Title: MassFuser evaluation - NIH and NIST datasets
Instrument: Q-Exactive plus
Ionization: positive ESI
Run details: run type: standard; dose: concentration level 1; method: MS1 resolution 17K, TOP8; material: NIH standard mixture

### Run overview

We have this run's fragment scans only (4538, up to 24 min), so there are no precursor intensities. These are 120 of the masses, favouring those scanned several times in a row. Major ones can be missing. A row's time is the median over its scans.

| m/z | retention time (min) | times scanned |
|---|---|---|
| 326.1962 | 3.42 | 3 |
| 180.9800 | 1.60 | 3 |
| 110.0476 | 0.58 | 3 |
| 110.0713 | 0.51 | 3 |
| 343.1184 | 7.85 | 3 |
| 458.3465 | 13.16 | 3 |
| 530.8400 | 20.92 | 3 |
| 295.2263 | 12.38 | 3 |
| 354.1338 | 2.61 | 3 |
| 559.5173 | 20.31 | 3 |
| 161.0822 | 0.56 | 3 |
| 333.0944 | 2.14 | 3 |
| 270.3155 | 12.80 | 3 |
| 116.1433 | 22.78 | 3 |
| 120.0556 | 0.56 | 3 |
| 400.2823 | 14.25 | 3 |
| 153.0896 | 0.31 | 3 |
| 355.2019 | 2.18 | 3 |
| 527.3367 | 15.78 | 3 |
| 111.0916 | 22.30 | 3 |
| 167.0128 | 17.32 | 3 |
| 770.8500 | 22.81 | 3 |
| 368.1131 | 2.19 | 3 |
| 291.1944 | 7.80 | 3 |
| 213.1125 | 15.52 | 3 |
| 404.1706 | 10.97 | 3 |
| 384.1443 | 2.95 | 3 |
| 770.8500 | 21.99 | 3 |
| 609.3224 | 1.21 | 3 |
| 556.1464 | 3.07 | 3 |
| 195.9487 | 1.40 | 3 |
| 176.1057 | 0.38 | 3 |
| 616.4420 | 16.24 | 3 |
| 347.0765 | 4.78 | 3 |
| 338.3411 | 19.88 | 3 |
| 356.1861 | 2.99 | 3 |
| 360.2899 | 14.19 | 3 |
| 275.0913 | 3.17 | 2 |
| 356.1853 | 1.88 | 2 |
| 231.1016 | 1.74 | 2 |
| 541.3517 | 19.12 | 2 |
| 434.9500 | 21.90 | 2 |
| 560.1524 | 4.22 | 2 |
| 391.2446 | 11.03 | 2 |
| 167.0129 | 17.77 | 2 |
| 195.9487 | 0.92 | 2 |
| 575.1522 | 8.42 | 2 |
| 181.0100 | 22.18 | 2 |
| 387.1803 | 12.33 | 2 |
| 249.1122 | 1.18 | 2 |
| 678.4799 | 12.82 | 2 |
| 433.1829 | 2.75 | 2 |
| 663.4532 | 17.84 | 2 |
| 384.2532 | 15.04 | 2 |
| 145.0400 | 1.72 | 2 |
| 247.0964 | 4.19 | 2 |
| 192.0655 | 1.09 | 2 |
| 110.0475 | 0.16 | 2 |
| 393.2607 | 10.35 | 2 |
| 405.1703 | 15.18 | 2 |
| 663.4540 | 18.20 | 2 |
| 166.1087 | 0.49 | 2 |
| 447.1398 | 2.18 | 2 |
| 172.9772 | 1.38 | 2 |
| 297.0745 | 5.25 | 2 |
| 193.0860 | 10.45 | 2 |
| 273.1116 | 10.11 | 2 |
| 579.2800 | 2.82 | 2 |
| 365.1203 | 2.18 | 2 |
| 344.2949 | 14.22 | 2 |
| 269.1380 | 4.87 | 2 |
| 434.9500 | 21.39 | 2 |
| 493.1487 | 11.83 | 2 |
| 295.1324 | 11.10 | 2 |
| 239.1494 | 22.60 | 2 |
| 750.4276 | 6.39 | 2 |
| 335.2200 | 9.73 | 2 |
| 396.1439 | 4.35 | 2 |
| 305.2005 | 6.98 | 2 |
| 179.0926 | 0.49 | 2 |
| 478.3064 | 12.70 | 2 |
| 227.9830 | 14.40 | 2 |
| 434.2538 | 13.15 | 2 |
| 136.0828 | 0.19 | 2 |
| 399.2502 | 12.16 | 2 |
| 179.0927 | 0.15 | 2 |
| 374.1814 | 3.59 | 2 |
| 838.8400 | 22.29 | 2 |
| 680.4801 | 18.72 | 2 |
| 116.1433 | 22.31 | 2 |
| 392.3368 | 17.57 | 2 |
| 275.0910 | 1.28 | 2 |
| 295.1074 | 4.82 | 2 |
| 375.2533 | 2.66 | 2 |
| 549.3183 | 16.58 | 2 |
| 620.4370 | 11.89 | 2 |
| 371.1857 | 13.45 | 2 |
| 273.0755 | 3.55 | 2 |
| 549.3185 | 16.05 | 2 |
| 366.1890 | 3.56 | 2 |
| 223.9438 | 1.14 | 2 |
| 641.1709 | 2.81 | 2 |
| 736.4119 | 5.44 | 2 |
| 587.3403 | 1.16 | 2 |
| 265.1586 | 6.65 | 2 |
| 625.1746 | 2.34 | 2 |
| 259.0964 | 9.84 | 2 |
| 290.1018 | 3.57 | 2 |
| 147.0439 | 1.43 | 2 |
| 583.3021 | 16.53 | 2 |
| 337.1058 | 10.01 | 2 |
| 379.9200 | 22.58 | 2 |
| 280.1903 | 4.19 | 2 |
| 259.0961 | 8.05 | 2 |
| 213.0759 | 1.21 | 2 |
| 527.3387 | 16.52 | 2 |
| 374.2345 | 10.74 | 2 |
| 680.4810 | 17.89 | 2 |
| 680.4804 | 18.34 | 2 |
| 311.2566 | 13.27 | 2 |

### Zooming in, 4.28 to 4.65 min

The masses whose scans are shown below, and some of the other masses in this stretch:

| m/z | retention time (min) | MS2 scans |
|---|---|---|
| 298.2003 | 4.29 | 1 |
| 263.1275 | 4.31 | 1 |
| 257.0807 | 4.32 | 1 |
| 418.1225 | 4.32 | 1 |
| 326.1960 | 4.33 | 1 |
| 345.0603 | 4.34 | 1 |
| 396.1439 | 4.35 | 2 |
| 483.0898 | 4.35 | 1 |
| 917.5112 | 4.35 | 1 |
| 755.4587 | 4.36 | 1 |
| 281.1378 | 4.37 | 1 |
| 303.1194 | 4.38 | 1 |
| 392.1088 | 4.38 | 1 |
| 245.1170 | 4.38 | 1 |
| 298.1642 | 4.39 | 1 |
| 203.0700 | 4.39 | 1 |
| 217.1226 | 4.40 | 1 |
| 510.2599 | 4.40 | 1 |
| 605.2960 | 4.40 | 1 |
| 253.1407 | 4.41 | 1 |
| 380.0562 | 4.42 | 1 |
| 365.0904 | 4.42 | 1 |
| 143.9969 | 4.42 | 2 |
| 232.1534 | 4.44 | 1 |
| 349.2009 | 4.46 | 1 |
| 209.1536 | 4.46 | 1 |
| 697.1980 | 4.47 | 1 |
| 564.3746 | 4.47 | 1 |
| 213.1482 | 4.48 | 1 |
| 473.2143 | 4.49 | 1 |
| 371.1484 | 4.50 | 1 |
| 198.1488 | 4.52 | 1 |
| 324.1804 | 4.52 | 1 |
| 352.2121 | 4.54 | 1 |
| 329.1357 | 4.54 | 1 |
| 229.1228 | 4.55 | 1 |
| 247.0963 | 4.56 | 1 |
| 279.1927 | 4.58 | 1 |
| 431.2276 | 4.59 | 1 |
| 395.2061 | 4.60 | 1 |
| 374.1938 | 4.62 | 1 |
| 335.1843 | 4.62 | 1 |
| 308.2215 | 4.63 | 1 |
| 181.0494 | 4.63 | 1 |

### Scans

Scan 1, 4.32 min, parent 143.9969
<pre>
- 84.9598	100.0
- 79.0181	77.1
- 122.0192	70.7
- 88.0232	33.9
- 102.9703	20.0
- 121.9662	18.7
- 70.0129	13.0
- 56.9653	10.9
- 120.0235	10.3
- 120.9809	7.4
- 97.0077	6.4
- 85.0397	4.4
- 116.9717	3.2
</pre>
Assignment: Likely inorganic or metal-containing ion. A better scan would help confirm this.

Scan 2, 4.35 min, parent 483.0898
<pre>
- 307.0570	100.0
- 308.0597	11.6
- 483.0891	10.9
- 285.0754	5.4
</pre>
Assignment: [M+Na]+ of C22H20O11; a weak lead is Oroxyloside, COc1c(OC2OC(C(=O)O)C(O)C(O)C2O)cc2oc(-c3ccccc3)cc(=O)c2c1O or something close to it. Likely class: Flavonoids.
Peak assignments: 285.0754 C16H13O5+; 307.0570 C16H12NaO5+; 483.0891 C22H20NaO11+ (precursor)

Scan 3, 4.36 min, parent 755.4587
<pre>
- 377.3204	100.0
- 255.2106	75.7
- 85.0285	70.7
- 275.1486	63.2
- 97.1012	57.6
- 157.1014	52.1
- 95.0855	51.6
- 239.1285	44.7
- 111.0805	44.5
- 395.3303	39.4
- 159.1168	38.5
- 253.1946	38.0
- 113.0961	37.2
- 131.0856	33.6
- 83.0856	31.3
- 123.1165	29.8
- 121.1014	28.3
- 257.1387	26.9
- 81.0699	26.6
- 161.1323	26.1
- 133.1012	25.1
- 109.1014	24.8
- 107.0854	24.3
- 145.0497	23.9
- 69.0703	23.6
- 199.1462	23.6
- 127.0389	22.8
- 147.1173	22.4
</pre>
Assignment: Ion C40H67O13+, likely [M+H]+ of C40H66O13; structure open.
Peak assignments: 69.0703 C5H9+; 81.0699 C6H9+; 83.0856 C6H11+; 85.0285 C4H5O2+; 95.0855 C7H11+; 97.1012 C7H13+; 107.0854 C8H11+; 109.1014 C8H13+; 111.0805 C7H11O+; 113.0961 C7H13O+; 121.1014 C9H13+; 123.1165 C9H15+; 127.0389 C6H7O3+; 131.0856 C10H11+; 133.1012 C10H13+; 145.0497 C6H9O4+; 147.1173 C11H15+; 157.1014 C12H13+; 159.1168 C12H15+; 161.1323 C12H17+; 239.1285 C13H19O4+; 253.1946 C19H25+; 255.2106 C19H27+; 257.1387 C13H21O5+; 275.1486 C13H23O6+; 377.3204 C28H41+; 395.3303 C28H43O+

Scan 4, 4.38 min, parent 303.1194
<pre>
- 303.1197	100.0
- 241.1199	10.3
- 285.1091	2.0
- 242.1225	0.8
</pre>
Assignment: Ion C15H20NaO5+, likely [M+Na]+ of C15H20O5; structure open. Likely class: Prenol lipids. Another ion of the same compound would help confirm this.
Peak assignments: 241.1199 C14H18NaO2+ loss of CH2O3; 285.1091 C15H18NaO4+ loss of H2O; 303.1197 C15H20NaO5+ (precursor)

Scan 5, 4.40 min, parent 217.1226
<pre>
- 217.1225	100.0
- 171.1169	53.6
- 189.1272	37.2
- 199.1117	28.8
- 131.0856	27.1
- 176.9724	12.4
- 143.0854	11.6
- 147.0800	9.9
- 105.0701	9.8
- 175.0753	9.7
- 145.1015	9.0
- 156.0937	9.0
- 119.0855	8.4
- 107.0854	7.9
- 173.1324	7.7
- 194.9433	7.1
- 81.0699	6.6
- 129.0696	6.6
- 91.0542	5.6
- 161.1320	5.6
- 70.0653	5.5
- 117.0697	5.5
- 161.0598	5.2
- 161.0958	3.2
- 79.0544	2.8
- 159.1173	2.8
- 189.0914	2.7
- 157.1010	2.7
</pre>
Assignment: Losses from the precursor: H2O to 199.1117, CO to 189.1272, C3H6 to 175.0753, CH2O2 to 171.1169. Low-mass fragments fit 173.1324 C13H17+, 171.1169 C13H15+, 161.1320 C12H17+, 159.1173 C12H15+, 157.1010 C12H13+, 145.1015 C11H13+, 143.0854 C11H11+, 131.0856 C10H11+, 129.0696 C10H9+, 119.0855 C9H11+, 117.0697 C9H9+, 107.0854 C8H11+, 105.0701 C8H9+, 91.0542 C7H7+, 81.0699 C6H9+, 79.0544 C6H7+, 70.0653 C4H8N+. Formula: undetermined. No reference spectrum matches.

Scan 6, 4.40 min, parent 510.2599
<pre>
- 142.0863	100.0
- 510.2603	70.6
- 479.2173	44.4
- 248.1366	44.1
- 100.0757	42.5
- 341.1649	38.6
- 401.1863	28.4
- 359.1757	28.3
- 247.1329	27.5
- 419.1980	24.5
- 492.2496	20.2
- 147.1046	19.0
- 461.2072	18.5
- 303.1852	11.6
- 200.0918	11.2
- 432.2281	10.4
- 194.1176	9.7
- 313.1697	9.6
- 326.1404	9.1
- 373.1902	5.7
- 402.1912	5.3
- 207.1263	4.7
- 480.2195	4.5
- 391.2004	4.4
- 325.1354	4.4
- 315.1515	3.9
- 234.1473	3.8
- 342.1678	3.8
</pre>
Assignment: Tentative composition C28H36N3O6+.
Peak assignments: 100.0757 C5H10NO+; 142.0863 C7H12NO2+; 147.1046 C10H13N+•; 194.1176 C11H16NO2+; 200.0918 C9H14NO4+; 247.1329 C15H19O3+; 303.1852 C21H23N2+; 313.1697 C22H21N2+; 359.1757 C23H23N2O2+; 373.1902 C24H25N2O2+; 391.2004 C24H27N2O3+; 401.1863 C25H25N2O3+; 419.1980 C25H27N2O4+ loss of C3H9NO2; 432.2281 C26H30N3O3+ loss of C2H6O3; 461.2072 C27H29N2O5+; 479.2173 C27H31N2O6+ loss of CH5N; 492.2496 C28H34N3O5+ loss of H2O; 510.2603 C28H36N3O6+ (precursor)

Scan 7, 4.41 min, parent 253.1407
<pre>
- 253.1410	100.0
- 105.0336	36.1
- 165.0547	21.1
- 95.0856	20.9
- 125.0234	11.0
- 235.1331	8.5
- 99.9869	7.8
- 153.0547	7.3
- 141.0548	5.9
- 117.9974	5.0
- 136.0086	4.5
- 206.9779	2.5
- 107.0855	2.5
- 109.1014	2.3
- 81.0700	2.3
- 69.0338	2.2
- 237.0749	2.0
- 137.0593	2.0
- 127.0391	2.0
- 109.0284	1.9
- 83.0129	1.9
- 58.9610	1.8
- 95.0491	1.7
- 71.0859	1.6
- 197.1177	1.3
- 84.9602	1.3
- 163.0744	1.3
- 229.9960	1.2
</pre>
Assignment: Tentative composition C12H22NaO4+. This spectrum alone may not be enough to confirm it.

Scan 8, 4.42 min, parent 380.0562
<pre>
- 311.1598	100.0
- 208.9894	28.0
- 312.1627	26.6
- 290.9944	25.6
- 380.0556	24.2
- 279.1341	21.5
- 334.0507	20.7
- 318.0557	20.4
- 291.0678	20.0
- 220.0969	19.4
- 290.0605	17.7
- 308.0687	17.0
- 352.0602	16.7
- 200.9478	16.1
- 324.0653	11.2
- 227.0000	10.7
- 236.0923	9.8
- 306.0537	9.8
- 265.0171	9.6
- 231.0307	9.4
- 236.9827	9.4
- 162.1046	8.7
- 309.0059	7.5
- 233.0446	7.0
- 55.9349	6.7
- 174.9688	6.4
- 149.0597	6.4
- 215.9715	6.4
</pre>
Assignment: Losses from the precursor: CO to 352.0602, CH2O2 to 334.0507. Formula: undetermined. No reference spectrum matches.

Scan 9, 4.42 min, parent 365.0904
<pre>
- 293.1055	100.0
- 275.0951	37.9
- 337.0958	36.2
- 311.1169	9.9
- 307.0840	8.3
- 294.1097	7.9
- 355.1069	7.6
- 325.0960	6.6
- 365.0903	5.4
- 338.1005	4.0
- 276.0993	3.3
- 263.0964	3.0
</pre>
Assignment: Likely metal adduct ion.

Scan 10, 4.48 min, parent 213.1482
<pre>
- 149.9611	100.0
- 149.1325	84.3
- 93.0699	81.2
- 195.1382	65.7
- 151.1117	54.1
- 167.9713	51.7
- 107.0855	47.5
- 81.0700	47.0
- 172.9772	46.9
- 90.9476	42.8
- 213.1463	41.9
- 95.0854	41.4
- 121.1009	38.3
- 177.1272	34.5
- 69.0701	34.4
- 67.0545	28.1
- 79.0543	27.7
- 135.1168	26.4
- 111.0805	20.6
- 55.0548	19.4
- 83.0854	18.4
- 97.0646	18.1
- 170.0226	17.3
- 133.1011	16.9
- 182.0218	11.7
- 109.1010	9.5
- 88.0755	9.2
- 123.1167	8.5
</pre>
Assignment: Ion C12H21O3+, likely [M+H]+ of C12H20O3; structure open.
Peak assignments: 55.0548 C4H7+; 67.0545 C5H7+; 69.0701 C5H9+; 79.0543 C6H7+; 81.0700 C6H9+; 83.0854 C6H11+; 93.0699 C7H9+; 95.0854 C7H11+; 97.0646 C6H9O+; 107.0855 C8H11+; 109.1010 C8H13+; 111.0805 C7H11O+; 121.1009 C9H13+ loss of C3H8O3; 123.1167 C9H15+ loss of C3H6O3; 133.1011 C10H13+; 135.1168 C10H15+ loss of C2H6O3; 149.1325 C11H17+ loss of CH2O2 + H2O; 151.1117 C10H15O+ loss of C2H6O2; 177.1272 C12H17O+ loss of 2 H2O; 195.1382 C12H19O2+ loss of H2O; 213.1463 C12H21O3+ (precursor)

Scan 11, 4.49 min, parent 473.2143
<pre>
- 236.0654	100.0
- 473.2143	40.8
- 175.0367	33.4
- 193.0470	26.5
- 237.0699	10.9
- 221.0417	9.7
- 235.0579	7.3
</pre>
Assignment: Ion C24H34NaO8+, likely [M+Na]+ of C24H34O8; structure open.
Peak assignments: 175.0367 C8H8NaO3+; 193.0470 C8H10NaO4+; 221.0417 C9H10NaO5+; 235.0579 C10H12NaO5+; 236.0654 C10H13NaO5+•; 473.2143 C24H34NaO8+ (precursor)

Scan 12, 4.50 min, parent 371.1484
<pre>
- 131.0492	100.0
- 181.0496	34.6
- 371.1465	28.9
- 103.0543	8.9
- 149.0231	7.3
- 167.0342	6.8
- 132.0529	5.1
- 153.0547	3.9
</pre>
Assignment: Tentative composition C21H23O6+.
Peak assignments: 103.0543 C8H7+; 131.0492 C9H7O+; 149.0231 C8H5O3+; 167.0342 C8H7O4+; 181.0496 C9H9O4+; 371.1465 C21H23O6+ (precursor)

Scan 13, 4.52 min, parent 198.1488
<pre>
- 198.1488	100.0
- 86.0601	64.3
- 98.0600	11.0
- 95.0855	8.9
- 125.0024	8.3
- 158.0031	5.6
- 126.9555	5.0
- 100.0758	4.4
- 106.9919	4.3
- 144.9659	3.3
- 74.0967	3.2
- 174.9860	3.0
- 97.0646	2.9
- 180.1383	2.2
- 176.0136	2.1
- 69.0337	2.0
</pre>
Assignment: The ion is C11H20NO2+.
Peak assignments: 74.0967 C4H12N+; 86.0601 C4H8NO+; 95.0855 C7H11+; 97.0646 C6H9O+; 98.0600 C5H8NO+; 100.0758 C5H10NO+ loss of C6H10O; 198.1488 C11H20NO2+ (precursor)

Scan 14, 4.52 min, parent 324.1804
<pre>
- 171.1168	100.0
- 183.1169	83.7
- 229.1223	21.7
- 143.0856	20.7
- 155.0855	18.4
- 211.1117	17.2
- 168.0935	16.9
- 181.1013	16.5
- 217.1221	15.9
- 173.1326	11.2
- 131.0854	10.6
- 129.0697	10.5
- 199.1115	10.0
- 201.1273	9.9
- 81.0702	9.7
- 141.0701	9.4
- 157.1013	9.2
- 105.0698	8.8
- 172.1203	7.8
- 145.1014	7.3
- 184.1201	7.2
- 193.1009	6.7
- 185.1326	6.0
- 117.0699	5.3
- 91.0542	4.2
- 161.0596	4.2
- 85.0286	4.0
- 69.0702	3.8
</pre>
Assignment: [M+NH4]+, C17H22O5, C=C1C(=O)OC2C=C(COC(C)=O)CCC=C(CO)CCC12, Perymeniolide [level 2]. Compound class: Prenol lipids.
Peak assignments: 81.0702 C6H9+; 91.0542 C7H7+; 105.0698 C8H9+; 117.0699 C9H9+; 129.0697 C10H9+; 131.0854 C10H11+; 141.0701 C11H9+; 143.0856 C11H11+; 145.1014 C11H13+; 155.0855 C12H11+; 157.1013 C12H13+; 161.0596 C10H9O2+; 168.0935 C13H12+•; 171.1168 C13H15+; 173.1326 C13H17+; 181.1013 C14H13+; 183.1169 C14H15+; 185.1326 C14H17+; 193.1009 C15H13+; 199.1115 C14H15O+; 201.1273 C14H17O+; 211.1117 C15H15O+; 217.1221 C14H17O2+; 229.1223 C15H17O2+

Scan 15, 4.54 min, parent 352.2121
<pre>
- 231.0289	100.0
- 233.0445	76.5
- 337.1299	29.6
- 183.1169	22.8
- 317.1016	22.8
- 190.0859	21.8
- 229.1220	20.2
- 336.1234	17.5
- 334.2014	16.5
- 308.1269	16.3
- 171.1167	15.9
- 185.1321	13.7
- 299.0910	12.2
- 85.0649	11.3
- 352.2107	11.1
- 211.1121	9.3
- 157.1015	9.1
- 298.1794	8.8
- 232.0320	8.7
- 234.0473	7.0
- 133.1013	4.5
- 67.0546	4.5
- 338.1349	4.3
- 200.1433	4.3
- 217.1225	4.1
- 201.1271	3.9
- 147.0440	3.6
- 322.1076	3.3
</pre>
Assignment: The ion is C19H30NO5+. A better scan would help confirm this. Much of the strong signal is not assigned to this ion.

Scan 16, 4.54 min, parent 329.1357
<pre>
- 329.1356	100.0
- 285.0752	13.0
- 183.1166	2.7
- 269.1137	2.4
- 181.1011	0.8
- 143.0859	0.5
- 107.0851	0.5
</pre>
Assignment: Elutes with scan 14, and the two masses fit one molecule, C17H22O5, as [M+NH4]+ there and [M+Na]+ here. That would make the ion C17H22NaO5+.

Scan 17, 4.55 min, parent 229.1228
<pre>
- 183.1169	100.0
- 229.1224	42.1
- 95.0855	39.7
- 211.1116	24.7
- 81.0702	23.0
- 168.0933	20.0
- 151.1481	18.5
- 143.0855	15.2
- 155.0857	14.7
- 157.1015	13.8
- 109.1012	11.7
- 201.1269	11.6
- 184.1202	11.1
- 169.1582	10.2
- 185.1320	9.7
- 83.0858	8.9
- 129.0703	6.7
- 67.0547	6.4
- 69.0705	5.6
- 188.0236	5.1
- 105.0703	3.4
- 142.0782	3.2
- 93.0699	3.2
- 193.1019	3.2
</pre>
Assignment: The ion is C15H17O2+.
Peak assignments: 67.0547 C5H7+; 69.0705 C5H9+; 81.0702 C6H9+; 83.0858 C6H11+; 95.0855 C7H11+; 109.1012 C8H13+; 129.0703 C10H9+; 143.0855 C11H11+ loss of C4H6O2; 155.0857 C12H11+ loss of C3H6O2; 157.1015 C12H13+ loss of C3H4O2; 168.0933 C13H12+•; 183.1169 C14H15+ loss of CH2O2; 185.1320 C14H17+ loss of CO2; 201.1269 C14H17O+ loss of CO; 211.1116 C15H15O+ loss of H2O; 229.1224 C15H17O2+ (precursor)

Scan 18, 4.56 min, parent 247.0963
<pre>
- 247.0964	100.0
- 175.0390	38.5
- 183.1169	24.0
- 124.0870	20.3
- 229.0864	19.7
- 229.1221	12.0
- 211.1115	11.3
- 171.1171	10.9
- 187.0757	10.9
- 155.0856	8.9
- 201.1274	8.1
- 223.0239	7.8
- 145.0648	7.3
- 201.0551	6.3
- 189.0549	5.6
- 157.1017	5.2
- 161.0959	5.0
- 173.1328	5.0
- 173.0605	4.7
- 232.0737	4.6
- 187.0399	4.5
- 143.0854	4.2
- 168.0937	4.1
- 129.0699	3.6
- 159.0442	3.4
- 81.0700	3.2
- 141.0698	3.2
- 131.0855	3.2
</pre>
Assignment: Ion C14H15O4+, likely [M+H]+ of C14H14O4; structure open.
Peak assignments: 81.0700 C6H9+; 129.0699 C10H9+; 131.0855 C10H11+; 141.0698 C11H9+; 143.0854 C11H11+; 145.0648 C10H9O+; 155.0856 C12H11+ loss of C2H4O4; 157.1017 C12H13+ loss of C2H2O4; 159.0442 C10H7O2+ loss of C4H8O2; 161.0959 C11H13O+ loss of C3H2O3; 168.0937 C13H12+•; 173.0605 C11H9O2+ loss of C3H6O2; 175.0390 C10H7O3+ loss of C4H8O; 187.0399 C11H7O3+ loss of C3H8O; 187.0757 C12H11O2+ loss of C2H4O2; 189.0549 C11H9O3+ loss of C3H6O; 201.0551 C12H9O3+ loss of C2H6O; 229.0864 C14H13O3+ loss of H2O; 232.0737 C13H12O4+•; 247.0964 C14H15O4+ (precursor)

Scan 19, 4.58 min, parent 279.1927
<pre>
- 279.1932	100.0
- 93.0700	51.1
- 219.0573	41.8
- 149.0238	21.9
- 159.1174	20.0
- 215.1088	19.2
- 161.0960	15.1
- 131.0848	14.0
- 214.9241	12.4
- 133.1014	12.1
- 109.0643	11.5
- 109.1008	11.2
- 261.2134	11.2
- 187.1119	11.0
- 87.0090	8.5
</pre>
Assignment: Low-mass fragments fit 109.1008 C8H13+. Formula: undetermined. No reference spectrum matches.

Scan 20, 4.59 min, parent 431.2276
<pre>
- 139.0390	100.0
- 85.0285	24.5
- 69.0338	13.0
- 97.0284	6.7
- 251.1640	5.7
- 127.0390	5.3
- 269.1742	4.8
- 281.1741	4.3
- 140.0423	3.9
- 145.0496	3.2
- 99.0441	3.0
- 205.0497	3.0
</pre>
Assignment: Ion C21H35O9+, likely [M+H]+ of C21H34O9; structure open.
Peak assignments: 69.0338 C4H5O+; 85.0285 C4H5O2+; 97.0284 C5H5O2+; 127.0390 C6H7O3+; 139.0390 C7H7O3+; 251.1640 C15H23O3+; 269.1742 C15H25O4+; 281.1741 C16H25O4+

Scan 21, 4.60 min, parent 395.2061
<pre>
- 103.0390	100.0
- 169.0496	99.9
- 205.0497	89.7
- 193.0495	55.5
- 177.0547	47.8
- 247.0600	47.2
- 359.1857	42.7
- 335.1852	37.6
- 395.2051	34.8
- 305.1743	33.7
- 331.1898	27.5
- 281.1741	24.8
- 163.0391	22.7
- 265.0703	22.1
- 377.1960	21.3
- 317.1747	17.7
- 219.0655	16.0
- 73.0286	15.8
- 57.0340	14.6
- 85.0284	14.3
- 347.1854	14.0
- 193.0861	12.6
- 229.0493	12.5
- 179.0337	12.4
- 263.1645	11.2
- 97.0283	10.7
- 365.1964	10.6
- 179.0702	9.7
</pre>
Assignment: Tentative composition C21H31O7+.
Peak assignments: 57.0340 C3H5O+; 73.0286 C3H5O2+; 85.0284 C4H5O2+; 97.0283 C5H5O2+; 103.0390 C4H7O3+; 163.0391 C9H7O3+; 169.0496 C8H9O4+; 177.0547 C10H9O3+; 179.0337 C9H7O4+; 179.0702 C10H11O3+; 193.0495 C10H9O4+; 193.0861 C11H13O3+; 205.0497 C11H9O4+; 219.0655 C12H11O4+; 263.1645 C16H23O3+; 265.0703 C13H13O6+; 281.1741 C16H25O4+; 305.1743 C18H25O4+ loss of C3H6O3; 317.1747 C19H25O4+ loss of C2H6O3; 331.1898 C20H27O4+ loss of CH2O2 + H2O; 335.1852 C19H27O5+ loss of C2H4O2; 347.1854 C20H27O5+ loss of CH4O2; 359.1857 C21H27O5+ loss of 2 H2O; 365.1964 C20H29O6+ loss of CH2O; 377.1960 C21H29O6+ loss of H2O; 395.2051 C21H31O7+ (precursor)

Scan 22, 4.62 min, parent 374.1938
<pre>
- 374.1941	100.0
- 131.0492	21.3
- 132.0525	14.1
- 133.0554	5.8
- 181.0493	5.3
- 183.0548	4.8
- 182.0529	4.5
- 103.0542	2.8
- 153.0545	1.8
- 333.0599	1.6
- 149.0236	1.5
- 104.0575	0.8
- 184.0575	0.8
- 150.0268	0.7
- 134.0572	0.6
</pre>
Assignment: Ion C19H29NNaO5+, likely [M+Na]+ of C19H29NO5; structure open. Likely class: Prenol lipids. Another ion of the same compound would help confirm this.
Peak assignments: 103.0542 C8H7+; 131.0492 C9H7O+; 149.0236 C8H5O3+; 153.0545 C8H9O3+; 181.0493 C9H9O4+; 374.1941 C19H29NNaO5+ (precursor)

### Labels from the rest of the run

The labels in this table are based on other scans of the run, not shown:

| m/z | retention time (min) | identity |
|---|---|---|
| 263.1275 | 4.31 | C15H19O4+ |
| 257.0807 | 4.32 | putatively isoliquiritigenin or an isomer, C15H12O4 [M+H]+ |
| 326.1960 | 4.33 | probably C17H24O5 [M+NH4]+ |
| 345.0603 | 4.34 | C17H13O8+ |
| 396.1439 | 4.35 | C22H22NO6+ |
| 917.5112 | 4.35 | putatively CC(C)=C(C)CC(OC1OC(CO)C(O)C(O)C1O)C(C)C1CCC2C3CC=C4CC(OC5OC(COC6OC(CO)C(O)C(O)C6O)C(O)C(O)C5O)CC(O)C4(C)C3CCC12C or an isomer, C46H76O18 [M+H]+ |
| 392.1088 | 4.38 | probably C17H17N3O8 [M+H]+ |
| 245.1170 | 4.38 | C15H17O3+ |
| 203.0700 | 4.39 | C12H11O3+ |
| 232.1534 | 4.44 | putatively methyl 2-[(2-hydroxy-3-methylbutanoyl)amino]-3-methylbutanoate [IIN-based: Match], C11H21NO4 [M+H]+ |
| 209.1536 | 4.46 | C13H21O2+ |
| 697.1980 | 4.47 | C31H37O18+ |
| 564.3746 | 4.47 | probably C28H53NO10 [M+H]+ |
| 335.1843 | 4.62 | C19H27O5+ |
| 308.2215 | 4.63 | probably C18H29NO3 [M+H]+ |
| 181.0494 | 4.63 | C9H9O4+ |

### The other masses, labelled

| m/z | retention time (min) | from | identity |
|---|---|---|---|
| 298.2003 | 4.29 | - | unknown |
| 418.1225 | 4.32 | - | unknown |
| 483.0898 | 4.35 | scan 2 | tentatively Oroxyloside or an isomer, C22H20O11 [M+Na]+ |
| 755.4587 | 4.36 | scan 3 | probably C40H66O13 [M+H]+ |
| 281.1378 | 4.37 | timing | probably [M+H]+ of the molecule that gives 303.1194 (C15H20O5) |
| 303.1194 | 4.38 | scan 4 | probably C15H20O5 [M+Na]+ |
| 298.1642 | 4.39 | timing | probably [M+NH4]+ of the molecule that gives 303.1194 (C15H20O5) |
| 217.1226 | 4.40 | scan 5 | unknown |
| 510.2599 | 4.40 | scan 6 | tentatively C28H36N3O6+ |
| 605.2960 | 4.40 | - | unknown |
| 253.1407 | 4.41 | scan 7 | tentatively C12H22NaO4+ |
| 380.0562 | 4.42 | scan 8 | unknown |
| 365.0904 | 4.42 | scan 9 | probably a metal adduct ion |
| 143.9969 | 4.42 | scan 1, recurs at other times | probably an inorganic or metal-containing ion (perhaps background, or a peak's tail) |
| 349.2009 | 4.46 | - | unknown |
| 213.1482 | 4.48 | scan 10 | probably C12H20O3 [M+H]+ |
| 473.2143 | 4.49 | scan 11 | probably C24H34O8 [M+Na]+ |
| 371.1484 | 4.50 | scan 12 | tentatively C21H23O6+ |
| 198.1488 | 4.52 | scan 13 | C11H20NO2+ |
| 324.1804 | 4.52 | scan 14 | putatively Perymeniolide, C17H22O5 [M+NH4]+ |
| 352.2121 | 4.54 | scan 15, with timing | probably [M+H]+ of the molecule that gives 374.1938 (C19H29NO5) |
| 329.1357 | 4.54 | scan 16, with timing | probably [M+Na]+ of the molecule that gives 324.1804 (putatively Perymeniolide) |
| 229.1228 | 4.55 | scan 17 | C15H17O2+ |
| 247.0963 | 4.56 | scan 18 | probably C14H14O4 [M+H]+ |
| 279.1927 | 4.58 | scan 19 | unknown |
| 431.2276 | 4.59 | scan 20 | probably C21H34O9 [M+H]+ |
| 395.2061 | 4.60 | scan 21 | tentatively C21H31O7+ |
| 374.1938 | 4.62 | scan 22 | probably C19H29NO5 [M+Na]+ |

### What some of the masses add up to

- At 4.38 min, 3 masses probably come from one molecule, C15H20O5: 303.1194 [M+Na]+, 281.1378 [M+H]+ and 298.1642 [M+NH4]+.
- At 4.52 min, 2 masses probably come from one molecule, putatively Perymeniolide (C17H22O5): 324.1804 [M+NH4]+ and 329.1357 [M+Na]+.
- At 4.62 min, 2 masses probably come from one molecule, C19H29NO5: 374.1938 [M+Na]+ and 352.2121 [M+H]+.